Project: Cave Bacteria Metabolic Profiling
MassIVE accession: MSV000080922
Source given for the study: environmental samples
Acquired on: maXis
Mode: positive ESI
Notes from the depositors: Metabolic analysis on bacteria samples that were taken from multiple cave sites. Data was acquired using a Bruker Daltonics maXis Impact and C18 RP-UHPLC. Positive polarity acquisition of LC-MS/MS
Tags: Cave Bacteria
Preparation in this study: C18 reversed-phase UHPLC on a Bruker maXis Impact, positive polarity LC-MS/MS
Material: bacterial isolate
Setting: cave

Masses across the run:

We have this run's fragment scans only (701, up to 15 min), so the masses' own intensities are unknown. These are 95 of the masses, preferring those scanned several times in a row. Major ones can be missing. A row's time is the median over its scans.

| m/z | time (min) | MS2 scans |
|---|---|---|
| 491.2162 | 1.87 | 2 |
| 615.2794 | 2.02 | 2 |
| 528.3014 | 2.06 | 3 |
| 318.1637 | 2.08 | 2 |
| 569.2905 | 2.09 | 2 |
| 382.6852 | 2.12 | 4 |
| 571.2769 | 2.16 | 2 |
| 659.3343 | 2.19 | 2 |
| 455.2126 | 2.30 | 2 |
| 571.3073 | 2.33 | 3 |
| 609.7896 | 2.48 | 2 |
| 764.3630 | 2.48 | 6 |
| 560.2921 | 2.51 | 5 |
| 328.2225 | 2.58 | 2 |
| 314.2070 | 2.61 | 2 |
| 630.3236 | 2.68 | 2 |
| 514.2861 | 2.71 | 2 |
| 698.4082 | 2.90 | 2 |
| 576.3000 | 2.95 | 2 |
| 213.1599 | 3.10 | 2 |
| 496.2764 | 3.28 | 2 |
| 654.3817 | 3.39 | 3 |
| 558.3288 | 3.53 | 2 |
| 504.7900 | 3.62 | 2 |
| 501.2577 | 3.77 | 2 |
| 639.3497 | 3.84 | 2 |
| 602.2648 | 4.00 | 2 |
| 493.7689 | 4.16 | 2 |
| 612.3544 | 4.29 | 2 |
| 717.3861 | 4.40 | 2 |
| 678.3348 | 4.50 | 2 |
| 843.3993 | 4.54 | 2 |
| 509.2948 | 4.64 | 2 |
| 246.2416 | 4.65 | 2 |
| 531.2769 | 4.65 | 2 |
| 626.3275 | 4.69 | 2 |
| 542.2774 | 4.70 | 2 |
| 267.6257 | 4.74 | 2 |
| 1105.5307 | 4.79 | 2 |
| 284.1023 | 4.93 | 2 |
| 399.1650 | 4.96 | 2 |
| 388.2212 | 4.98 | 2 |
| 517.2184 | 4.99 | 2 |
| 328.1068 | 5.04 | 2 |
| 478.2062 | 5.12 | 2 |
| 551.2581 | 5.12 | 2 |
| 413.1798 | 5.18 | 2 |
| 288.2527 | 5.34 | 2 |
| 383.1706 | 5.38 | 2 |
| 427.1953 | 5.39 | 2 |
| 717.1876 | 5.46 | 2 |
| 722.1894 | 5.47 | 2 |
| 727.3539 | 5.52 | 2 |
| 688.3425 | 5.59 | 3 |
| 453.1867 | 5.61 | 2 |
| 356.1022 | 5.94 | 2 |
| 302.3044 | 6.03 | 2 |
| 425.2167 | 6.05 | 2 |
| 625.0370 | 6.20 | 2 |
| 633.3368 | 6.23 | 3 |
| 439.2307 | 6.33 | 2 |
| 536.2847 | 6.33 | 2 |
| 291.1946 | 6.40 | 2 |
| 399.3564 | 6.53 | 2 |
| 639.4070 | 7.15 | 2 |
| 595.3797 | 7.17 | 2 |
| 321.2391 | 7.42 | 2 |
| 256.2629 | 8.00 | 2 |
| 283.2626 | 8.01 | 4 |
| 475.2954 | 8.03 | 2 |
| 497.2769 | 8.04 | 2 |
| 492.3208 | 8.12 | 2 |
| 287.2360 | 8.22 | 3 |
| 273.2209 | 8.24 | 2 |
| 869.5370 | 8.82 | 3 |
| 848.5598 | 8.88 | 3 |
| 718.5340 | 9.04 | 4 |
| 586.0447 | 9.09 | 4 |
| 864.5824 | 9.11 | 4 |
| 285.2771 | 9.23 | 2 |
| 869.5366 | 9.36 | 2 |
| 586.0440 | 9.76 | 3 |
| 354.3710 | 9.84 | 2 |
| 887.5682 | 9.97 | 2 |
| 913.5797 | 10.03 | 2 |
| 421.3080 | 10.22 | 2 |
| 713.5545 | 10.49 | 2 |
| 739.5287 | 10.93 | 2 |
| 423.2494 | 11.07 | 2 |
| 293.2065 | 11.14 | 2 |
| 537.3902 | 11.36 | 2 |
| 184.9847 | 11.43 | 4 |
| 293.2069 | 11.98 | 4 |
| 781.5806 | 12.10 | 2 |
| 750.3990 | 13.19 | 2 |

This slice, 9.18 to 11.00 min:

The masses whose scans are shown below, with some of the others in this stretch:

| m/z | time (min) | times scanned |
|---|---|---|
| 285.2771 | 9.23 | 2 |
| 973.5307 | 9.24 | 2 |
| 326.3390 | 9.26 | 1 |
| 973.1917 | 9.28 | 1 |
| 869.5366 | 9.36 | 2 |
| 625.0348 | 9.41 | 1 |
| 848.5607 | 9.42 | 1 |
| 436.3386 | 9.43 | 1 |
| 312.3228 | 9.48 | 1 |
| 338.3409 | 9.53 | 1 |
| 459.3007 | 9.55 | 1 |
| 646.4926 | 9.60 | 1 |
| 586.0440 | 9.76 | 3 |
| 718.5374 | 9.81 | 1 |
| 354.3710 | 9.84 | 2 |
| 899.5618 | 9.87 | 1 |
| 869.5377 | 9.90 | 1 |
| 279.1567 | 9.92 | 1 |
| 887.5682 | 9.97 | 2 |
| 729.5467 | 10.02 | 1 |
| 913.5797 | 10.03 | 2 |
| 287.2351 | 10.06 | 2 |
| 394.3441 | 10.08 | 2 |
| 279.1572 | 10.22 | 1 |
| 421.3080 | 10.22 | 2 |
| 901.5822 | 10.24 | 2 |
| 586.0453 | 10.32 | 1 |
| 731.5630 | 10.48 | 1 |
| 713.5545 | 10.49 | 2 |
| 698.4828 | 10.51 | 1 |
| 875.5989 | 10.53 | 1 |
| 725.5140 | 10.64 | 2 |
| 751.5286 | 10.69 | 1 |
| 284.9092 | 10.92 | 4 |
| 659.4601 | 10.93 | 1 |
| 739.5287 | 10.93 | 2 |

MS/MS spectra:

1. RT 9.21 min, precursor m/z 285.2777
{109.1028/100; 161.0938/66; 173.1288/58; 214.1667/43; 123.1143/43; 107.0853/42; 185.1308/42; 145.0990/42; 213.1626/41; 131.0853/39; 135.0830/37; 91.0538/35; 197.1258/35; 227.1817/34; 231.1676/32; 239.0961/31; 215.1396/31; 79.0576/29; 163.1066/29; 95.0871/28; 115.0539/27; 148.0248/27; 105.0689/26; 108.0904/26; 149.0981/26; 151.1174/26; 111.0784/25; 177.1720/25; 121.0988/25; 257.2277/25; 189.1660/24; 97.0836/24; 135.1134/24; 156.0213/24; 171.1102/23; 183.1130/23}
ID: Tentative composition C18H37O2+. This scan alone may not settle the call. Some main peaks are unassigned, so the spectrum may be mixed.

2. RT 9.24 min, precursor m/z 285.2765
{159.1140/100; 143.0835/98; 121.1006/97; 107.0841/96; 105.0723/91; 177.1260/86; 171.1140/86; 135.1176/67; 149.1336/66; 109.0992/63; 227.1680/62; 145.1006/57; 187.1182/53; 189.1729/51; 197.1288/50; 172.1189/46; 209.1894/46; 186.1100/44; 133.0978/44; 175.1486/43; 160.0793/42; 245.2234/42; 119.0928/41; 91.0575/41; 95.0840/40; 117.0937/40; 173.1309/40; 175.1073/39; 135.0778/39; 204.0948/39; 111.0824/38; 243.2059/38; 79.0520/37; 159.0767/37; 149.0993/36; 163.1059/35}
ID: Tentative composition C18H37O2+. This scan alone may not settle the call. Some main peaks are unassigned, so the spectrum may be mixed.

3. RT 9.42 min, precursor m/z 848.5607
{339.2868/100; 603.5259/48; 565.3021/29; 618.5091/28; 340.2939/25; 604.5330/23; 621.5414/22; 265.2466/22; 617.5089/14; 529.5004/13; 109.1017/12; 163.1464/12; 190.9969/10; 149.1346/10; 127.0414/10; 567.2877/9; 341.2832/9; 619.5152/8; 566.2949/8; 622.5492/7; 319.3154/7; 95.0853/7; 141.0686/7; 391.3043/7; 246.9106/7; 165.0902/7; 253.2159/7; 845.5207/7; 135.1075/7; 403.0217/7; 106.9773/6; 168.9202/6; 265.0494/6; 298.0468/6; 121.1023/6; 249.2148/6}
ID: Small ions: 121.1023 C9H13+. No formula scored well. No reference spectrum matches.

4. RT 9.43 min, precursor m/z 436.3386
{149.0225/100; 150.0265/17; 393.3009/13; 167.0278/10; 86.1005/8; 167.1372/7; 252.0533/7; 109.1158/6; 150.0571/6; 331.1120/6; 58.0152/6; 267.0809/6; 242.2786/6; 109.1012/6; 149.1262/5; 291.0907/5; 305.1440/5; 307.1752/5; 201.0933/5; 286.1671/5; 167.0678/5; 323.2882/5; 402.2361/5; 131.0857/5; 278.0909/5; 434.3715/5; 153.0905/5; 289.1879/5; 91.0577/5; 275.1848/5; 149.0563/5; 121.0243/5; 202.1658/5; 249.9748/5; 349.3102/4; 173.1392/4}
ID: Tentative composition C26H46NO4+. This scan alone may not settle the call. Confidence 0.82.
Assigned peaks:
- 109.1012 = C8H13+
- 131.0857 = C10H11+
- 149.0225 = C8H5O3+
- 153.0905 = C9H13O2+
- 201.0933 = C13H13O2+
- 349.3102 = C23H41O2+ loss of C3H5NO2
- 393.3009 = C24H41O4+ loss of C2H5N

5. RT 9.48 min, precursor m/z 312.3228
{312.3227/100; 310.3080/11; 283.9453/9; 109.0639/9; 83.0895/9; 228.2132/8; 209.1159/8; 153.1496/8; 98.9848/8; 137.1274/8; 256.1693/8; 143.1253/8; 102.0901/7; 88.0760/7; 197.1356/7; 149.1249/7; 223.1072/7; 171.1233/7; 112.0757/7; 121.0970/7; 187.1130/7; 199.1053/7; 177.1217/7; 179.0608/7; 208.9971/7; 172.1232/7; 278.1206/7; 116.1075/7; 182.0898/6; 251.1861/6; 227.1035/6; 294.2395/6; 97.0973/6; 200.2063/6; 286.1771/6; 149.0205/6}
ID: Tentative composition C20H42NO+. This scan alone may not settle the call.

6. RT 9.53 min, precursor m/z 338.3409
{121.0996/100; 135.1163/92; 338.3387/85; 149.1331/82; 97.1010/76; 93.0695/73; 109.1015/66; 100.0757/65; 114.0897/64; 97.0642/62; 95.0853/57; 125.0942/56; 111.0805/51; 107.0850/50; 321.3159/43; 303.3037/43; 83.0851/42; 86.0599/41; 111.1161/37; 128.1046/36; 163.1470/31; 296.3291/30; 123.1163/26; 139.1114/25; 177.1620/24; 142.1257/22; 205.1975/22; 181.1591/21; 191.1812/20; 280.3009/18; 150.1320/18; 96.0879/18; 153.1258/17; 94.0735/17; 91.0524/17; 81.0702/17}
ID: Tentative composition C22H44NO+. Confidence 0.80.
Assigned peaks:
- 81.0702 = C6H9+
- 83.0851 = C6H11+
- 86.0599 = C4H8NO+
- 91.0524 = C7H7+
- 93.0695 = C7H9+
- 95.0853 = C7H11+
- 97.0642 = C6H9O+
- 97.1010 = C7H13+
- 100.0757 = C5H10NO+
- 107.0850 = C8H11+
- 109.1015 = C8H13+
- 111.0805 = C7H11O+
- 111.1161 = C8H15+
- 114.0897 = C6H12NO+
- 121.0996 = C9H13+
- 123.1163 = C9H15+
- 135.1163 = C10H15+
- 139.1114 = C9H15O+
- 149.1331 = C11H17+
- 153.1258 = C10H17O+
- 163.1470 = C12H19+
- 177.1620 = C13H21+
- 181.1591 = C12H21O+
- 280.3009 = C19H38N+ loss of C3H6O
- 296.3291 = C20H42N+ loss of C2H2O
- 303.3037 = C22H39+ loss of H2O + NH3
- 321.3159 = C22H41O+ loss of NH3
- 338.3387 = C22H44NO+ (precursor)

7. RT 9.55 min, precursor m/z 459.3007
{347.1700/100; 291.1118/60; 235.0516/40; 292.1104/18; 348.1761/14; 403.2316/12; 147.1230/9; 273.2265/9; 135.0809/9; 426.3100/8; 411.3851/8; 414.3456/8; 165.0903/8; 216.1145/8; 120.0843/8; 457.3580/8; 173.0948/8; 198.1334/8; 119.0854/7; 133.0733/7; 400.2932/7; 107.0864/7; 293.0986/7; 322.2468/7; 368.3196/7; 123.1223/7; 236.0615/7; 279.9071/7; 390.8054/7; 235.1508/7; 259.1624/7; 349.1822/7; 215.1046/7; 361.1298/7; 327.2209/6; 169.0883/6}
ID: Tentatively Bialamicol, C=CCc1cc(-c2cc(CC=C)c(O)c(CN(CC)CC)c2)cc(CN(CC)CC)c1O (C28H40N2O2, [M+Na]+). This scan alone may not settle the call. Confidence 0.52.
Ranked candidates for C28H40N2O2 [M+Na]+:
- 52% Bialamicol, C=CCc1cc(-c2cc(CC=C)c(O)c(CN(CC)CC)c2)cc(CN(CC)CC)c1O
- 48% none of these
Assigned peaks:
- 107.0864 = C8H11+
- 119.0854 = C9H11+
- 133.0733 = C6H10N2Na+
- 135.0809 = C9H11O+
- 235.1508 = C18H19+
- 291.1118 = C16H16N2NaO2+
- 347.1700 = C20H24N2NaO2+
- 400.2932 = C27H39NNa+ loss of CHNO2
- 403.2316 = C24H32N2NaO2+ loss of C4H8

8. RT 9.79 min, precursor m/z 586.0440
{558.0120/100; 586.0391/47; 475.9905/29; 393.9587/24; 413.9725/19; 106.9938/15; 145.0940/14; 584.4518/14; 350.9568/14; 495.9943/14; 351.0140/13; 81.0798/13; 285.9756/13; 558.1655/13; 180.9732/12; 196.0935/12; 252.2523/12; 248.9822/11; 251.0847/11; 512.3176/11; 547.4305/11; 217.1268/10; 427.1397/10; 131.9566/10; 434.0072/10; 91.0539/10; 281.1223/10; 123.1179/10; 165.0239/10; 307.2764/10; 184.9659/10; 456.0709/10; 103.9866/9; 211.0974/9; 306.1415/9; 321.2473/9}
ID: Precursor loses C2H4 to 558.0120. Small ions: 123.1179 C9H15+. No formula scored well. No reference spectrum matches.

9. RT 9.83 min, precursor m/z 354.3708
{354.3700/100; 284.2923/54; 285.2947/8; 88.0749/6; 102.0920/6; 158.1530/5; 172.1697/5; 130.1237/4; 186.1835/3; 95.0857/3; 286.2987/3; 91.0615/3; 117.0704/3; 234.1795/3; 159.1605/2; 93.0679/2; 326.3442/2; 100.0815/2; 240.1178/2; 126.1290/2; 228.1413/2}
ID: Ion C23H48NO+, likely [M+H]+ of C23H47NO; structure open. Confidence 0.81.
Ranked candidates for C23H47NO [M+H]+:
- 14% amylamine-C18:0, CCCCCCCCCCCCCCCCCC(=O)NCCCCC
- 8% N-(3-methylbutyl)octadecanamide, CCCCCCCCCCCCCCCCCC(=O)NCCC(C)C
- 78% none of these
Assigned peaks:
- 88.0749 = C4H10NO+
- 95.0857 = C7H11+
- 102.0920 = C5H12NO+
- 126.1290 = C8H16N+
- 130.1237 = C7H16NO+
- 158.1530 = C9H20NO+
- 172.1697 = C10H22NO+
- 186.1835 = C11H24NO+
- 284.2923 = C18H38NO+ loss of C5H10
- 326.3442 = C21H44NO+ loss of C2H4
- 354.3700 = C23H48NO+ (precursor)

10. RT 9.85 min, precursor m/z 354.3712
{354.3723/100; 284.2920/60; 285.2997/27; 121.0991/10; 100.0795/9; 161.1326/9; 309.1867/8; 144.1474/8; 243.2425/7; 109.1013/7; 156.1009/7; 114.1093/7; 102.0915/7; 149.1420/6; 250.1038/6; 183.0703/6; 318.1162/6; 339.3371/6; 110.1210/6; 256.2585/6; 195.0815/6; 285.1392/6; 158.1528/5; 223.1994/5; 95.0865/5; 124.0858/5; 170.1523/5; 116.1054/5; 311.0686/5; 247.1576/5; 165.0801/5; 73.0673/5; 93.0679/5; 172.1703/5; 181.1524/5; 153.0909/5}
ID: Ion C23H48NO+, likely [M+H]+ of C23H47NO; structure open. Confidence 0.77.
Ranked candidates for C23H47NO [M+H]+:
- 9% amylamine-C18:0, CCCCCCCCCCCCCCCCCC(=O)NCCCCC
- 6% N-(3-methylbutyl)octadecanamide, CCCCCCCCCCCCCCCCCC(=O)NCCC(C)C
- 85% none of these
Assigned peaks:
- 95.0865 = C7H11+
- 102.0915 = C5H12NO+
- 109.1013 = C8H13+
- 116.1054 = C6H14NO+
- 158.1528 = C9H20NO+
- 170.1523 = C10H20NO+
- 172.1703 = C10H22NO+
- 284.2920 = C18H38NO+ loss of C5H10
- 354.3723 = C23H48NO+ (precursor)

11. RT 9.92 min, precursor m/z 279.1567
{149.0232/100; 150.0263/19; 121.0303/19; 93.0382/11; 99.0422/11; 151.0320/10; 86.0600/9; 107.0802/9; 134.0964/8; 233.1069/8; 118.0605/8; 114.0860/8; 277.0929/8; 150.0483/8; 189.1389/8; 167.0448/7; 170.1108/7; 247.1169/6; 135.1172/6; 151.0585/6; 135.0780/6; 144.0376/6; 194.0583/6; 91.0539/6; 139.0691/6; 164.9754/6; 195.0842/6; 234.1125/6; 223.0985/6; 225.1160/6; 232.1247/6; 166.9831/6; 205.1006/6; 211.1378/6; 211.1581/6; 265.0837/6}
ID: Tentative composition C16H23O4+. Confidence 0.69. Likely class: Benzene and substituted derivatives.
Ranked candidates for C16H22O4 [M+H]+:
- 14% Octyl hydrogen phthalate, CCCCCCCCOC(=O)c1ccccc1C(=O)O
- 3% Dibutyl phthalate, CCCCOC(=O)c1ccccc1C(=O)OCCCC
- 83% none of these
Assigned peaks:
- 91.0539 = C7H7+
- 121.0303 = C7H5O2+
- 135.1172 = C10H15+
- 149.0232 = C8H5O3+
- 223.0985 = C12H15O4+ loss of C4H8

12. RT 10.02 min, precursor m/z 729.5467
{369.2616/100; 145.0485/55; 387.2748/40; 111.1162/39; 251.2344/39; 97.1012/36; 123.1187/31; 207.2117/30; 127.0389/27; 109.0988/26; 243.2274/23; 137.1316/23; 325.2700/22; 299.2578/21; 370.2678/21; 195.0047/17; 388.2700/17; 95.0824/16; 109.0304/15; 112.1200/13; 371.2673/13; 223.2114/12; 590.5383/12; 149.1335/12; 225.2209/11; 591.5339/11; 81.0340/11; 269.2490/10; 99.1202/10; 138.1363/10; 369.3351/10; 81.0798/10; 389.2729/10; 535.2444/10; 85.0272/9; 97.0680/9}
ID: Small ions: 149.1335 C11H17+, 123.1187 C9H15+, 111.1162 C8H15+, 97.1012 C7H13+. No formula scored well. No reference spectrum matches.

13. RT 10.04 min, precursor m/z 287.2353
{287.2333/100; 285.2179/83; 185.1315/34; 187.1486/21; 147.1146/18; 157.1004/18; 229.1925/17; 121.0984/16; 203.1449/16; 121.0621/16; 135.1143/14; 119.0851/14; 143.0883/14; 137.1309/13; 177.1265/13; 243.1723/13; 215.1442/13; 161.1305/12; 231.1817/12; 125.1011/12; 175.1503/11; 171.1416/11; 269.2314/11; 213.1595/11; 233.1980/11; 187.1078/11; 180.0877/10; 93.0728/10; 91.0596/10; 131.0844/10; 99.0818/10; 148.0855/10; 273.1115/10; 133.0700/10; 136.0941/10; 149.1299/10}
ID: No formula scored well. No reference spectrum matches.

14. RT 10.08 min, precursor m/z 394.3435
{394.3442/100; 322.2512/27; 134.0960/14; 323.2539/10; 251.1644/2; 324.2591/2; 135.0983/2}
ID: Tentatively DODPA, CC(C)(C)CC(C)(C)c1ccc(Nc2ccc(C(C)(C)CC(C)(C)C)cc2)cc1 (C28H43N, [M+H]+). This scan alone may not settle the call. Confidence 0.58.
Ranked candidates for C28H43N [M+H]+:
- 58% DODPA, CC(C)(C)CC(C)(C)c1ccc(Nc2ccc(C(C)(C)CC(C)(C)C)cc2)cc1
- 5% CCC(C)CC(C)(C)c1ccc(Nc2ccc(C(C)(C)CC(C)(C)C)cc2)cc1
- 37% none of these
Assigned peaks:
- 134.0960 = C9H12N+
- 322.2512 = C23H32N+ loss of C5H12
- 394.3442 = C28H44N+ (precursor)

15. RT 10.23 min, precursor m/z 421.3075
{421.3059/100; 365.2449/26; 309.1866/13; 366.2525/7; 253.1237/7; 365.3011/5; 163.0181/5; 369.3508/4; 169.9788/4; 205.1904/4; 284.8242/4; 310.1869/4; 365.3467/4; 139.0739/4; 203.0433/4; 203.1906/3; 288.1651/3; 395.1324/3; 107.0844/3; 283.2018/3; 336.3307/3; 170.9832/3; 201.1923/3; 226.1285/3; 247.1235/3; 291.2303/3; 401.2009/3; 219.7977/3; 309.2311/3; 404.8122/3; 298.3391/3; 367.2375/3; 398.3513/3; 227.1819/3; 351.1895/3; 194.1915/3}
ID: Precursor loses C4H8 to 365.2449. Candidate ion formulas, none certain: C24H41N2O4+, score 0.10. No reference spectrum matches.

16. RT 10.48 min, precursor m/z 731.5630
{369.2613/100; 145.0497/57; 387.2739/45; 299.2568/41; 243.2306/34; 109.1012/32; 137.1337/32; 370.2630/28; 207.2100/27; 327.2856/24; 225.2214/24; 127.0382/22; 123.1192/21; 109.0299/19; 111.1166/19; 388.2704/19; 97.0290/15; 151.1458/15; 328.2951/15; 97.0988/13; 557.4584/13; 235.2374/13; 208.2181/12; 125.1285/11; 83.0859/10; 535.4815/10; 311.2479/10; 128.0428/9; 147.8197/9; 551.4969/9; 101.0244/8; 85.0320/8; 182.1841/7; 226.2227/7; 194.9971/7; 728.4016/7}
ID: Tentative composition C41H79O10+. Confidence 0.79.
Assigned peaks:
- 83.0859 = C6H11+
- 97.0290 = C5H5O2+
- 101.0244 = C4H5O3+
- 109.0299 = C6H5O2+
- 109.1012 = C8H13+
- 111.1166 = C8H15+
- 127.0382 = C6H7O3+
- 137.1337 = C10H17+
- 145.0497 = C6H9O4+
- 207.2100 = C15H27+
- 225.2214 = C15H29O+
- 243.2306 = C15H31O2+
- 299.2568 = C18H35O3+
- 387.2739 = C21H39O6+
- 535.4815 = C38H63O+

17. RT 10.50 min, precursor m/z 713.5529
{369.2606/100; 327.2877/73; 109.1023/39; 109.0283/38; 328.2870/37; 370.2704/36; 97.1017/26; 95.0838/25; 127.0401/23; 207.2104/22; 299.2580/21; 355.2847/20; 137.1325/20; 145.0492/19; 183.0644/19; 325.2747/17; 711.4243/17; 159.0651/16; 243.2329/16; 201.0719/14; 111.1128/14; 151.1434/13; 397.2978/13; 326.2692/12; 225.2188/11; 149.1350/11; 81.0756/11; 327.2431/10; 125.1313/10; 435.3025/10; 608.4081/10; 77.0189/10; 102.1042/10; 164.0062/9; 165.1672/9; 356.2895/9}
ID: Tentative composition C41H77O9+. This ion alone may not settle the call. Confidence 0.75.
Assigned peaks:
- 95.0838 = C7H11+
- 97.1017 = C7H13+
- 109.0283 = C6H5O2+
- 109.1023 = C8H13+
- 125.1313 = C9H17+
- 127.0401 = C6H7O3+
- 137.1325 = C10H17+
- 145.0492 = C6H9O4+
- 159.0651 = C7H11O4+
- 183.0644 = C9H11O4+
- 201.0719 = C16H9+
- 207.2104 = C15H27+
- 225.2188 = C15H29O+
- 243.2329 = C15H31O2+
- 299.2580 = C18H35O3+
- 325.2747 = C20H37O3+
- 327.2877 = C20H39O3+
- 355.2847 = C21H39O4+
- 397.2978 = C23H41O5+

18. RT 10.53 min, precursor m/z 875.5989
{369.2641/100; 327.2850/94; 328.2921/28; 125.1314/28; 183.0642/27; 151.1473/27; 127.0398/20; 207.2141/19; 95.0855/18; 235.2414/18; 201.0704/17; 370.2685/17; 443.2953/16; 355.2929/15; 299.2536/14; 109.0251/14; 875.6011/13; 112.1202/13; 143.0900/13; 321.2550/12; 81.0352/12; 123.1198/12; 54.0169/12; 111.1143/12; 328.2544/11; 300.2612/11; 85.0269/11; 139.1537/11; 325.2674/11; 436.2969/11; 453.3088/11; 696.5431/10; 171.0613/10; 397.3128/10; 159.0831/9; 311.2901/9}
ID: Small ions: 125.1314 C9H17+, 81.0352 C5H5O+. No formula scored well. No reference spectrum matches.

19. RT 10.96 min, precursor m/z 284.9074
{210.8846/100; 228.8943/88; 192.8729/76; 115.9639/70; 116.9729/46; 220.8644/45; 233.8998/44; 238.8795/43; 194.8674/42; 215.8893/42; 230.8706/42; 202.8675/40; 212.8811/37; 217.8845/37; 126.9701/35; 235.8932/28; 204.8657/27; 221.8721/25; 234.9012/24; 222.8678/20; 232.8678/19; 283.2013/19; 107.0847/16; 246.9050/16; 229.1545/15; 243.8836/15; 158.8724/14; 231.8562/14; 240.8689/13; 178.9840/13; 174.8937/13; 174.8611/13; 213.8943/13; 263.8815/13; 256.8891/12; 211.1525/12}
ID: Likely inorganic or metal-containing ion. This scan alone may not settle the call. Confidence 0.76.

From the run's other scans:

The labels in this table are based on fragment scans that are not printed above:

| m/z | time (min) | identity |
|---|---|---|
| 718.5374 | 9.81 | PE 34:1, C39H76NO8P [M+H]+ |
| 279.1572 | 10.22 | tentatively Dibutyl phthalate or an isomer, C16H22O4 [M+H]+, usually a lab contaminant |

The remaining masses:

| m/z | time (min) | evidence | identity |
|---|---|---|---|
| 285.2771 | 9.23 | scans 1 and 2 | tentatively C18H37O2+ (the spectrum may be mixed) |
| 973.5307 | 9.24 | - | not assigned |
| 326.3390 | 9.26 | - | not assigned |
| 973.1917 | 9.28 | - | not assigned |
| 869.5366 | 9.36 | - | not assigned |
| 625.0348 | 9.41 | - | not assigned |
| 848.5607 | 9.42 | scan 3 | not assigned |
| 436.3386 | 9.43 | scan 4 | tentatively C26H46NO4+ |
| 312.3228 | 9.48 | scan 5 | tentatively C20H42NO+ |
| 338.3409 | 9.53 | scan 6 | tentatively C22H44NO+ |
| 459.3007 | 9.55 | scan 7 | tentatively Bialamicol, C28H40N2O2 [M+Na]+ |
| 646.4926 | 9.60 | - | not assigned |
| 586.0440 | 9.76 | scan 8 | not assigned |
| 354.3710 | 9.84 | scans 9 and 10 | probably C23H47NO [M+H]+ |
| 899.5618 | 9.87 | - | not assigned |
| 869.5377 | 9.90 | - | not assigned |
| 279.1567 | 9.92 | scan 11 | tentatively C16H23O4+ |
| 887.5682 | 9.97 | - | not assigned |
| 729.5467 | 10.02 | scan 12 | not assigned |
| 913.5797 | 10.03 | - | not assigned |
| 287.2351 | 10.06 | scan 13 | not assigned |
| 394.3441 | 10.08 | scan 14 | tentatively DODPA, C28H43N [M+H]+, usually a lab contaminant |
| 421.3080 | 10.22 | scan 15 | not assigned |
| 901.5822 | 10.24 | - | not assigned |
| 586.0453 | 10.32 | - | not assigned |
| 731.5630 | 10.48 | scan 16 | tentatively C41H79O10+ |
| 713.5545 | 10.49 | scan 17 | tentatively C41H77O9+ |
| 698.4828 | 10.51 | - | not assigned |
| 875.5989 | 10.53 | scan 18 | not assigned |
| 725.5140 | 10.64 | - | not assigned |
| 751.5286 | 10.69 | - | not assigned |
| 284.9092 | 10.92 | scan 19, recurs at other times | probably an inorganic or metal-containing ion (perhaps background, or a peak's tail) |
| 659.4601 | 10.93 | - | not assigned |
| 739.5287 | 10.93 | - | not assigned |